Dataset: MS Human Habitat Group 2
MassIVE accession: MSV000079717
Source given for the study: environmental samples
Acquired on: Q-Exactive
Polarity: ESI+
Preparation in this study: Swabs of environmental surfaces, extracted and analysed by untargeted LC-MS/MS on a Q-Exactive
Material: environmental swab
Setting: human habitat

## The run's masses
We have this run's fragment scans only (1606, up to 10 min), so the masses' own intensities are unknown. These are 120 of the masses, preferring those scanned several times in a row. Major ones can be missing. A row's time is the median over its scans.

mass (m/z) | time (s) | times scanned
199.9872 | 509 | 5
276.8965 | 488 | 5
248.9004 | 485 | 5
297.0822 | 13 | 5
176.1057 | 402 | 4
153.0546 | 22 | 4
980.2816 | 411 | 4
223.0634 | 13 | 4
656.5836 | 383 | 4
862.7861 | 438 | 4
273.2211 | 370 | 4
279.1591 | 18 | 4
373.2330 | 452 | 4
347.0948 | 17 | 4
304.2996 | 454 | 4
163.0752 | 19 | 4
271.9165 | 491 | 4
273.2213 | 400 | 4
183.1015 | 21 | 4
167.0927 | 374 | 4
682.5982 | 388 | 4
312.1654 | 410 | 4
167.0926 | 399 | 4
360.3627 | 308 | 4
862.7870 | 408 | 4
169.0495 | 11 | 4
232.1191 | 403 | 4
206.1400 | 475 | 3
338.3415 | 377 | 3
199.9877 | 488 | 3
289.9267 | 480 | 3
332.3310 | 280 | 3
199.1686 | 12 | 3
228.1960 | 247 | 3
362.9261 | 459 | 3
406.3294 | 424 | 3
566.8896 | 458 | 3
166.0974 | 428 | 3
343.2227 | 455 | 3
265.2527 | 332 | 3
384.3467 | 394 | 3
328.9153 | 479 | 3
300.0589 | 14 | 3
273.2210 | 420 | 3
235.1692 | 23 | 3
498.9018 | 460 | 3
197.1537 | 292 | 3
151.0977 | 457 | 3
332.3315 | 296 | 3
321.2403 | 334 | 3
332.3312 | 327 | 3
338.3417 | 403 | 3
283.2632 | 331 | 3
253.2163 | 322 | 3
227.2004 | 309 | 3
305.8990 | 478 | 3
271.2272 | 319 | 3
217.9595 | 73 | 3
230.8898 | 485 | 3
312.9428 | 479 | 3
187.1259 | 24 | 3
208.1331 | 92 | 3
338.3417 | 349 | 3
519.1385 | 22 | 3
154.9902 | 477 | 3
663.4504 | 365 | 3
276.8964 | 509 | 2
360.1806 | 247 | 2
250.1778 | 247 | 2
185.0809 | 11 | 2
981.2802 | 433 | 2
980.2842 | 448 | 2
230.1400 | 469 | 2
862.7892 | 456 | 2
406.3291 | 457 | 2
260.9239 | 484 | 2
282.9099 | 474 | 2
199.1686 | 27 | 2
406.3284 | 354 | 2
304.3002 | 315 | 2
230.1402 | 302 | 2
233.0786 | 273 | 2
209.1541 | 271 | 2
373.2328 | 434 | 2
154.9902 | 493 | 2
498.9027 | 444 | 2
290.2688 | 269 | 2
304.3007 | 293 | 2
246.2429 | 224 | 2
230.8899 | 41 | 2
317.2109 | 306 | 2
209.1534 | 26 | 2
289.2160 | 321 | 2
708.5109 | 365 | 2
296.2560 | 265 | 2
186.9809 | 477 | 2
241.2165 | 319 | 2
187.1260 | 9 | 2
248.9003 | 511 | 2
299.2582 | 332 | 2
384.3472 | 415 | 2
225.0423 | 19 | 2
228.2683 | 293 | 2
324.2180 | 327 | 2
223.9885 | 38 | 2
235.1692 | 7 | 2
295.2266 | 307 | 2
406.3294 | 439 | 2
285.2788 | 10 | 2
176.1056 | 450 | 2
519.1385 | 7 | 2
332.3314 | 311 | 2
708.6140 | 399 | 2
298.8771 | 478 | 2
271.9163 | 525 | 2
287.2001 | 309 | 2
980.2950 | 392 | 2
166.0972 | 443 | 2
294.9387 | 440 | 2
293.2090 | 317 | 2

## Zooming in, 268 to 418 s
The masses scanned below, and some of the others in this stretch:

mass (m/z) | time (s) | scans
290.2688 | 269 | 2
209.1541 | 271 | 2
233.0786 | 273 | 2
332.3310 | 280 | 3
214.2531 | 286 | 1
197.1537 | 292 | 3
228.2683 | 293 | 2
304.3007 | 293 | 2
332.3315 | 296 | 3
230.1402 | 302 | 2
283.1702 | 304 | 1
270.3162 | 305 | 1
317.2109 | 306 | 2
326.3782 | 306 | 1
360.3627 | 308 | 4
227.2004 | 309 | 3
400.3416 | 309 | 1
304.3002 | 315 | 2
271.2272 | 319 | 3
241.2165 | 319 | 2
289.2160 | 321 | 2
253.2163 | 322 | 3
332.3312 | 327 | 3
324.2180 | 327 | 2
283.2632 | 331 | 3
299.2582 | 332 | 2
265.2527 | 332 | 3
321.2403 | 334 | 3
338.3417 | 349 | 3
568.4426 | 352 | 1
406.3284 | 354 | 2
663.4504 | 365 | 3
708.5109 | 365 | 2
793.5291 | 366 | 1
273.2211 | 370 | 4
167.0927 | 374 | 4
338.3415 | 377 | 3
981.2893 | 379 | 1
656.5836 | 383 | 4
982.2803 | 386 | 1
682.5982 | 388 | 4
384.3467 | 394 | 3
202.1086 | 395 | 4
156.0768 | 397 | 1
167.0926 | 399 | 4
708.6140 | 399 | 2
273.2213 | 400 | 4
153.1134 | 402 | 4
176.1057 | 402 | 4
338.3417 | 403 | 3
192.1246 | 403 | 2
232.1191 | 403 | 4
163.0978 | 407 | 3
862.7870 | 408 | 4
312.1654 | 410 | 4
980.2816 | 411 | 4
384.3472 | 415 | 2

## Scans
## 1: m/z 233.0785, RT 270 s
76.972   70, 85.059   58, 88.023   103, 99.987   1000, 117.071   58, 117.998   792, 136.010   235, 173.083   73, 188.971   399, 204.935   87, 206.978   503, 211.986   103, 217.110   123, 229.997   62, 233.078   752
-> Fragments with one fitting formula: 117.071 C9H9+.

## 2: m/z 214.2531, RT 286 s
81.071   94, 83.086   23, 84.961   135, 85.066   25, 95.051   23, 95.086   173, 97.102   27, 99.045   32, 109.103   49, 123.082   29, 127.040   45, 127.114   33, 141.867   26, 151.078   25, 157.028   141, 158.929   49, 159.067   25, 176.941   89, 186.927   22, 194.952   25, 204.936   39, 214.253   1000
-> Tentative composition C14H32N+.

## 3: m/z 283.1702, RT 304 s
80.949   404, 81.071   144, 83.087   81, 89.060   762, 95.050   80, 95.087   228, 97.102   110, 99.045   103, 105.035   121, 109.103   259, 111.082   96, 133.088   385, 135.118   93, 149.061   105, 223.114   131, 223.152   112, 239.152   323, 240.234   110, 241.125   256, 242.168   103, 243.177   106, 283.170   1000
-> Neutral losses: C3H6 to 241.125. Fragments with one fitting formula: 99.045 C5H7O2+, 97.102 C7H13+, 89.060 C4H9O2+.

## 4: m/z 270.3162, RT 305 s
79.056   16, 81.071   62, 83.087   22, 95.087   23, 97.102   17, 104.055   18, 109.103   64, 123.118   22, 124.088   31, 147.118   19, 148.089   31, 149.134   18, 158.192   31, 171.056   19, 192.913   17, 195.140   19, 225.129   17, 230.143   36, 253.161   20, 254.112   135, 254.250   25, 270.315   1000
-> Tentative composition C18H40N+. A better scan would help confirm this.

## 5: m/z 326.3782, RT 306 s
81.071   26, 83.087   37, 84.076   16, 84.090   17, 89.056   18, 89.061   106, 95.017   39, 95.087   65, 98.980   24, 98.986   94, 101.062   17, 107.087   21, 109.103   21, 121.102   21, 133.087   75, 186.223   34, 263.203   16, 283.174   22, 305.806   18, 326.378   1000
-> Tentative composition C22H48N+.

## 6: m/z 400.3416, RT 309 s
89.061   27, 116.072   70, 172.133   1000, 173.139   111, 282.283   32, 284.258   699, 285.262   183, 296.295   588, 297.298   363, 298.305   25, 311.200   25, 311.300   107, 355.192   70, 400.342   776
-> Ranked ion formulas (unconfirmed): C23H46NO4+ 0.78. Assuming C23H46NO4+: fragment formulas: 296.295 C19H38NO+, 284.258 C17H34NO2+, 172.133 C9H18NO2+.

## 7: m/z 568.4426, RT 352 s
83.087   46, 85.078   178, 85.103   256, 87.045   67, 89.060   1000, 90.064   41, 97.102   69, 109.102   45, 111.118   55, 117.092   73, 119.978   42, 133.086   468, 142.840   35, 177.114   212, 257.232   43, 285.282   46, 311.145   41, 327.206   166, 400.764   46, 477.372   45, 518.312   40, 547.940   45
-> Fragments with one fitting formula: 117.092 C6H13O2+, 89.060 C4H9O2+.

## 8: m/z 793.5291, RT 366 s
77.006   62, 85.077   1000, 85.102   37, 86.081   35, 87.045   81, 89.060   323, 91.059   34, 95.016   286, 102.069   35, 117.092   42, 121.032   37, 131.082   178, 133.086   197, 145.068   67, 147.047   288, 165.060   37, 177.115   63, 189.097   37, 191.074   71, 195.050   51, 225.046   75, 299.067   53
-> Fragments with one fitting formula: 131.082 C5H11N2O2+, 89.060 C4H9O2+, 87.045 C4H7O2+, 85.077 C4H9N2+.

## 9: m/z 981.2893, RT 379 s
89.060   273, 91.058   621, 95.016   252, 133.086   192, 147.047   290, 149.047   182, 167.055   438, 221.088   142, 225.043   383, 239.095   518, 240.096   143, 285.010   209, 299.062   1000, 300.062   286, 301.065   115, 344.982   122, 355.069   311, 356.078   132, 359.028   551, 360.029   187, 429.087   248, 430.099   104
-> Likely siloxane background ion.

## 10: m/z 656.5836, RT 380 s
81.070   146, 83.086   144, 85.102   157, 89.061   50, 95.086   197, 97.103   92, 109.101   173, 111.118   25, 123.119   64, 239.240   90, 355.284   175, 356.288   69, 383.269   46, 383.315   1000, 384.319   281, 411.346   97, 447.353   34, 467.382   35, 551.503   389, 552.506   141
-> Likely formula C39H74O6 ([M+NH4]+, ion C39H78NO6+). Class: Glycerolipids.
Peaks: 81.070 C6H9+ | 83.086 C6H11+ | 85.102 C6H13+ | 95.086 C7H11+ | 109.101 C8H13+ | 355.284 C21H39O4+ | 383.315 C23H43O4+ | 411.346 C25H47O4+ | 551.503 C35H67O4+

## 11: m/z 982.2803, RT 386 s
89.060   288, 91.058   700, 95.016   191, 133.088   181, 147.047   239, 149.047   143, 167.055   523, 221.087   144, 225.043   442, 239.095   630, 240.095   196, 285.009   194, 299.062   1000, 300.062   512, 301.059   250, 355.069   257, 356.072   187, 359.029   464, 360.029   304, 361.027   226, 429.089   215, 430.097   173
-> Likely siloxane background ion.

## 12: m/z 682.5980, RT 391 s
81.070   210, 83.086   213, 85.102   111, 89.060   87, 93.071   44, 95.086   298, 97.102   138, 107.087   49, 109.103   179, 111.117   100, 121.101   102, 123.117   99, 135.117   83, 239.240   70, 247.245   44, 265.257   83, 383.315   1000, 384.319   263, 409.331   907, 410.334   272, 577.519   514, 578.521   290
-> Likely formula C41H76O6 ([M+NH4]+, ion C41H80NO6+).
Peaks: 81.070 C6H9+ | 83.086 C6H11+ | 85.102 C6H13+ | 95.086 C7H11+ | 97.102 C7H13+ | 107.087 C8H11+ | 111.117 C8H15+ | 121.101 C9H13+ | 123.117 C9H15+ | 135.117 C10H15+ | 383.315 C23H43O4+ | 409.331 C25H45O4+ | 577.519 C37H69O4+

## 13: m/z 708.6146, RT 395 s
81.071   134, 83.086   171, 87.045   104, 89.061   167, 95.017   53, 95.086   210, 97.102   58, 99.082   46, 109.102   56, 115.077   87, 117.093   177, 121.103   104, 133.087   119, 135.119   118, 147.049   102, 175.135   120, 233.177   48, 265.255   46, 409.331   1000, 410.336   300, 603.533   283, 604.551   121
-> Tentative composition C43H82NO6+.
Peaks: 81.071 C6H9+ | 83.086 C6H11+ | 95.086 C7H11+ | 109.102 C8H13+ | 115.077 C6H11O2+ | 175.135 C12H17N+• | 409.331 C25H45O4+ | 604.551 C35H74NO6+

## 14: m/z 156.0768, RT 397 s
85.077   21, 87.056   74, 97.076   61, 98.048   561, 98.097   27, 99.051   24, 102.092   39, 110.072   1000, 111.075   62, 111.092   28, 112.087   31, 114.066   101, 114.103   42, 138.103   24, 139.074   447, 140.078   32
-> Likely formula C6H9N3O2 ([M+H]+, ion C6H10N3O2+).
Peaks: 87.056 C3H7N2O+ | 97.076 C5H9N2+ | 110.072 C5H8N3+ | 114.066 C4H8N3O+ | 139.074 C6H9N3O+•

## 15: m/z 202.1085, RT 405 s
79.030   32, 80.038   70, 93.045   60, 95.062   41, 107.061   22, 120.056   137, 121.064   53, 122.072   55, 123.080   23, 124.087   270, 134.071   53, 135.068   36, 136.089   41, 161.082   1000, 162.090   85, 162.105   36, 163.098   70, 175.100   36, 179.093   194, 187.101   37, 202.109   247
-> Composition C10H12N5+; not identified further.
Peaks: 93.045 C5H5N2+ | 120.056 C6H6N3+ | 122.072 C6H8N3+ | 124.087 C6H10N3+ | 134.071 C7H8N3+ | 161.082 C8H9N4+ | 163.098 C8H11N4+ | 202.109 precursor

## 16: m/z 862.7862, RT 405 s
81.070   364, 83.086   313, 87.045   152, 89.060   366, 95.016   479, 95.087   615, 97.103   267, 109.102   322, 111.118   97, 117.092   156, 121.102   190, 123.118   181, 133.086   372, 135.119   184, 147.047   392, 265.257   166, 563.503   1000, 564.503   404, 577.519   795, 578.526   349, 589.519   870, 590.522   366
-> Level 3: TG 51:2 | C54H100O6 | [M+NH4]+.
Peaks: 81.070 C6H9+ | 83.086 C6H11+ | 87.045 C4H7O2+ | 109.102 C8H13+ | 111.118 C8H15+ | 117.092 C6H13O2+ | 121.102 C9H13+ | 563.503 C36H67O4+ | 577.519 C37H69O4+ | 589.519 C38H69O4+

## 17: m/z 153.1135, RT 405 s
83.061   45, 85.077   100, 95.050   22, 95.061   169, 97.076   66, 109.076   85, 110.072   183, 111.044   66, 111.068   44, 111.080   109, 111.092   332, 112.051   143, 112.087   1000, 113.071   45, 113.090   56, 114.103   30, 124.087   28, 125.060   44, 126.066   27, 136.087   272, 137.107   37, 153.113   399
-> Composition C7H13N4+; not identified further.
Peaks: 83.061 C4H7N2+ | 85.077 C4H9N2+ | 95.061 C5H7N2+ | 97.076 C5H9N2+ | 109.076 C6H9N2+ | 110.072 C5H8N3+ | 111.092 C6H11N2+ | 112.087 C5H10N3+ | 136.087 C7H10N3+ | 153.113 precursor

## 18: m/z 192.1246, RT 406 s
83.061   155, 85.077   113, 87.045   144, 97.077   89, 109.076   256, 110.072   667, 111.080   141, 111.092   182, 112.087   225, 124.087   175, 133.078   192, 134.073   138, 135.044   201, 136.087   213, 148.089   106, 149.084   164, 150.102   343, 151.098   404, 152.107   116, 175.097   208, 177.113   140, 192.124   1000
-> Composition C9H14N5+; not identified further.
Peaks: 83.061 C4H7N2+ | 109.076 C6H9N2+ | 110.072 C5H8N3+ | 111.092 C6H11N2+ | 112.087 C5H10N3+ | 124.087 C6H10N3+ | 136.087 C7H10N3+ | 150.102 C8H12N3+ | 151.098 C7H11N4+ | 152.107 C7H12N4+• | 175.097 C9H11N4+ | 192.124 precursor

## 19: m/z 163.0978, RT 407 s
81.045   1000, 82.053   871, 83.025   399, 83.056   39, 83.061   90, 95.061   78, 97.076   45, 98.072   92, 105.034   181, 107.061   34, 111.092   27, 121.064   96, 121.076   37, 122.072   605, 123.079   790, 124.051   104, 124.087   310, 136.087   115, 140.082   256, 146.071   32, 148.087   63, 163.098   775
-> Composition C8H11N4+; not identified further.
Peaks: 81.045 C4H5N2+ | 83.061 C4H7N2+ | 95.061 C5H7N2+ | 97.076 C5H9N2+ | 98.072 C4H8N3+ | 122.072 C6H8N3+ | 123.079 C6H9N3+• | 124.087 C6H10N3+ | 136.087 C7H10N3+ | 163.098 precursor

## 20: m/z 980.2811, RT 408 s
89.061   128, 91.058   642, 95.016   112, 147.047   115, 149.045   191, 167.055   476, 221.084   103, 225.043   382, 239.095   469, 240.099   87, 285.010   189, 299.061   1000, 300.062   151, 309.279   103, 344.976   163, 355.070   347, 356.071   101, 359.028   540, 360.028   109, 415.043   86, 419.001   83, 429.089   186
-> Likely siloxane background ion.

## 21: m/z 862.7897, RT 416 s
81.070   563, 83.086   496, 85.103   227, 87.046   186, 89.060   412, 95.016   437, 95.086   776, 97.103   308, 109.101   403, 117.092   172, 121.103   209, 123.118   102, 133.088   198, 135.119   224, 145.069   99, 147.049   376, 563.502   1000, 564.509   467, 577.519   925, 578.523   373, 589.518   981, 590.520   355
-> Level 3: TG 51:2 | C54H100O6 | [M+NH4]+.
Peaks: 81.070 C6H9+ | 83.086 C6H11+ | 95.086 C7H11+ | 109.101 C8H13+ | 117.092 C6H13O2+ | 123.118 C9H15+ | 563.502 C36H67O4+ | 577.519 C37H69O4+ | 589.518 C38H69O4+

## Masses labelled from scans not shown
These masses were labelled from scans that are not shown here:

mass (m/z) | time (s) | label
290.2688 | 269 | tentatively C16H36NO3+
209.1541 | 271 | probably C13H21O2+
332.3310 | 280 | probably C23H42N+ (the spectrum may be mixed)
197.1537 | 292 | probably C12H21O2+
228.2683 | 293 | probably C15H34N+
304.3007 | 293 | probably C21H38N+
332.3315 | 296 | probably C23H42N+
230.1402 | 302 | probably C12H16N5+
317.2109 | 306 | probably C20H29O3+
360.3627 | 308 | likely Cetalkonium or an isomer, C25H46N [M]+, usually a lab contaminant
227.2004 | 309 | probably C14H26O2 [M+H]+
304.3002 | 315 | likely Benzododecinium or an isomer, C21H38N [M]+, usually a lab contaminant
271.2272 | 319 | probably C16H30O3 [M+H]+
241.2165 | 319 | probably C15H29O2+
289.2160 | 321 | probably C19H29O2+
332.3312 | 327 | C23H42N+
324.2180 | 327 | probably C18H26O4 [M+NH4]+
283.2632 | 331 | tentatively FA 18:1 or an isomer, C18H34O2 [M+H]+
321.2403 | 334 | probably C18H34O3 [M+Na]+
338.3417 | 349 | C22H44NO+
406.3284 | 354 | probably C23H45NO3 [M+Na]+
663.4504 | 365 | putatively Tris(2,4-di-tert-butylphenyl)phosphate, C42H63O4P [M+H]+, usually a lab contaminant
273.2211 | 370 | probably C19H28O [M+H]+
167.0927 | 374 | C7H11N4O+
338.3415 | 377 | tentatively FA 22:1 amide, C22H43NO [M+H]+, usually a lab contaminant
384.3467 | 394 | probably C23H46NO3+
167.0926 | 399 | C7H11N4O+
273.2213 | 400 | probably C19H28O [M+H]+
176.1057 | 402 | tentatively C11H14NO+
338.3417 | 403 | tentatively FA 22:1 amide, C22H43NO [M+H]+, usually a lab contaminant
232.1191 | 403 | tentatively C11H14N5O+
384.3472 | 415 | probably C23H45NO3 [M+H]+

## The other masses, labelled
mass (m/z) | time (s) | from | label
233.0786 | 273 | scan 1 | unassigned
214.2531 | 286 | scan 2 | tentatively C14H32N+
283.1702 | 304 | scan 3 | unassigned
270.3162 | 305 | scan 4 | tentatively C18H40N+
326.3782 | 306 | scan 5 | tentatively C22H48N+
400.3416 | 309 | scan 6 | unassigned
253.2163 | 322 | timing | probably [M+H-H2O]+ of the molecule that gives 271.2272 (C16H30O3)
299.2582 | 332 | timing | probably [M+H]+ of the molecule that gives 321.2403 (C18H34O3)
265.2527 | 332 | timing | probably [M+H-H2O]+ of the molecule that gives 283.2632 (tentatively FA 18:1 or an isomer)
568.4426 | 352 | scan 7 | unassigned
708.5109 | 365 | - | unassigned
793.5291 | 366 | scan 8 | unassigned
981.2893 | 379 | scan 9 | probably a siloxane background ion
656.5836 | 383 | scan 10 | probably C39H74O6 [M+NH4]+
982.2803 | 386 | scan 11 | probably a siloxane background ion
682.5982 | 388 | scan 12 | probably C41H76O6 [M+NH4]+
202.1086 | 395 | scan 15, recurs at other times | C10H12N5+ (perhaps background, or a peak's tail)
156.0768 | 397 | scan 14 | probably C6H9N3O2 [M+H]+
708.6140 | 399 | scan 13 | tentatively C43H82NO6+
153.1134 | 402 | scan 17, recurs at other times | C7H13N4+ (perhaps background, or a peak's tail)
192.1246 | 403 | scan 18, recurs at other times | C9H14N5+ (perhaps background, or a peak's tail)
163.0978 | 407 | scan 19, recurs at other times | C8H11N4+ (perhaps background, or a peak's tail)
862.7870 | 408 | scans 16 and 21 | TG 51:2, C54H100O6 [M+NH4]+
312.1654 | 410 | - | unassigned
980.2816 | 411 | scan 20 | probably a siloxane background ion

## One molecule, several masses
- At 319 s, 2 masses probably come from one molecule, C16H30O3: 271.2272 [M+H]+ and 253.2163 [M+H-H2O]+.
- At 331 s, 2 masses probably come from one molecule, tentatively FA 18:1 or an isomer (C18H34O2): 283.2632 [M+H]+ and 265.2527 [M+H-H2O]+.
- At 334 s, 2 masses probably come from one molecule, C18H34O3: 321.2403 [M+Na]+ and 299.2582 [M+H]+.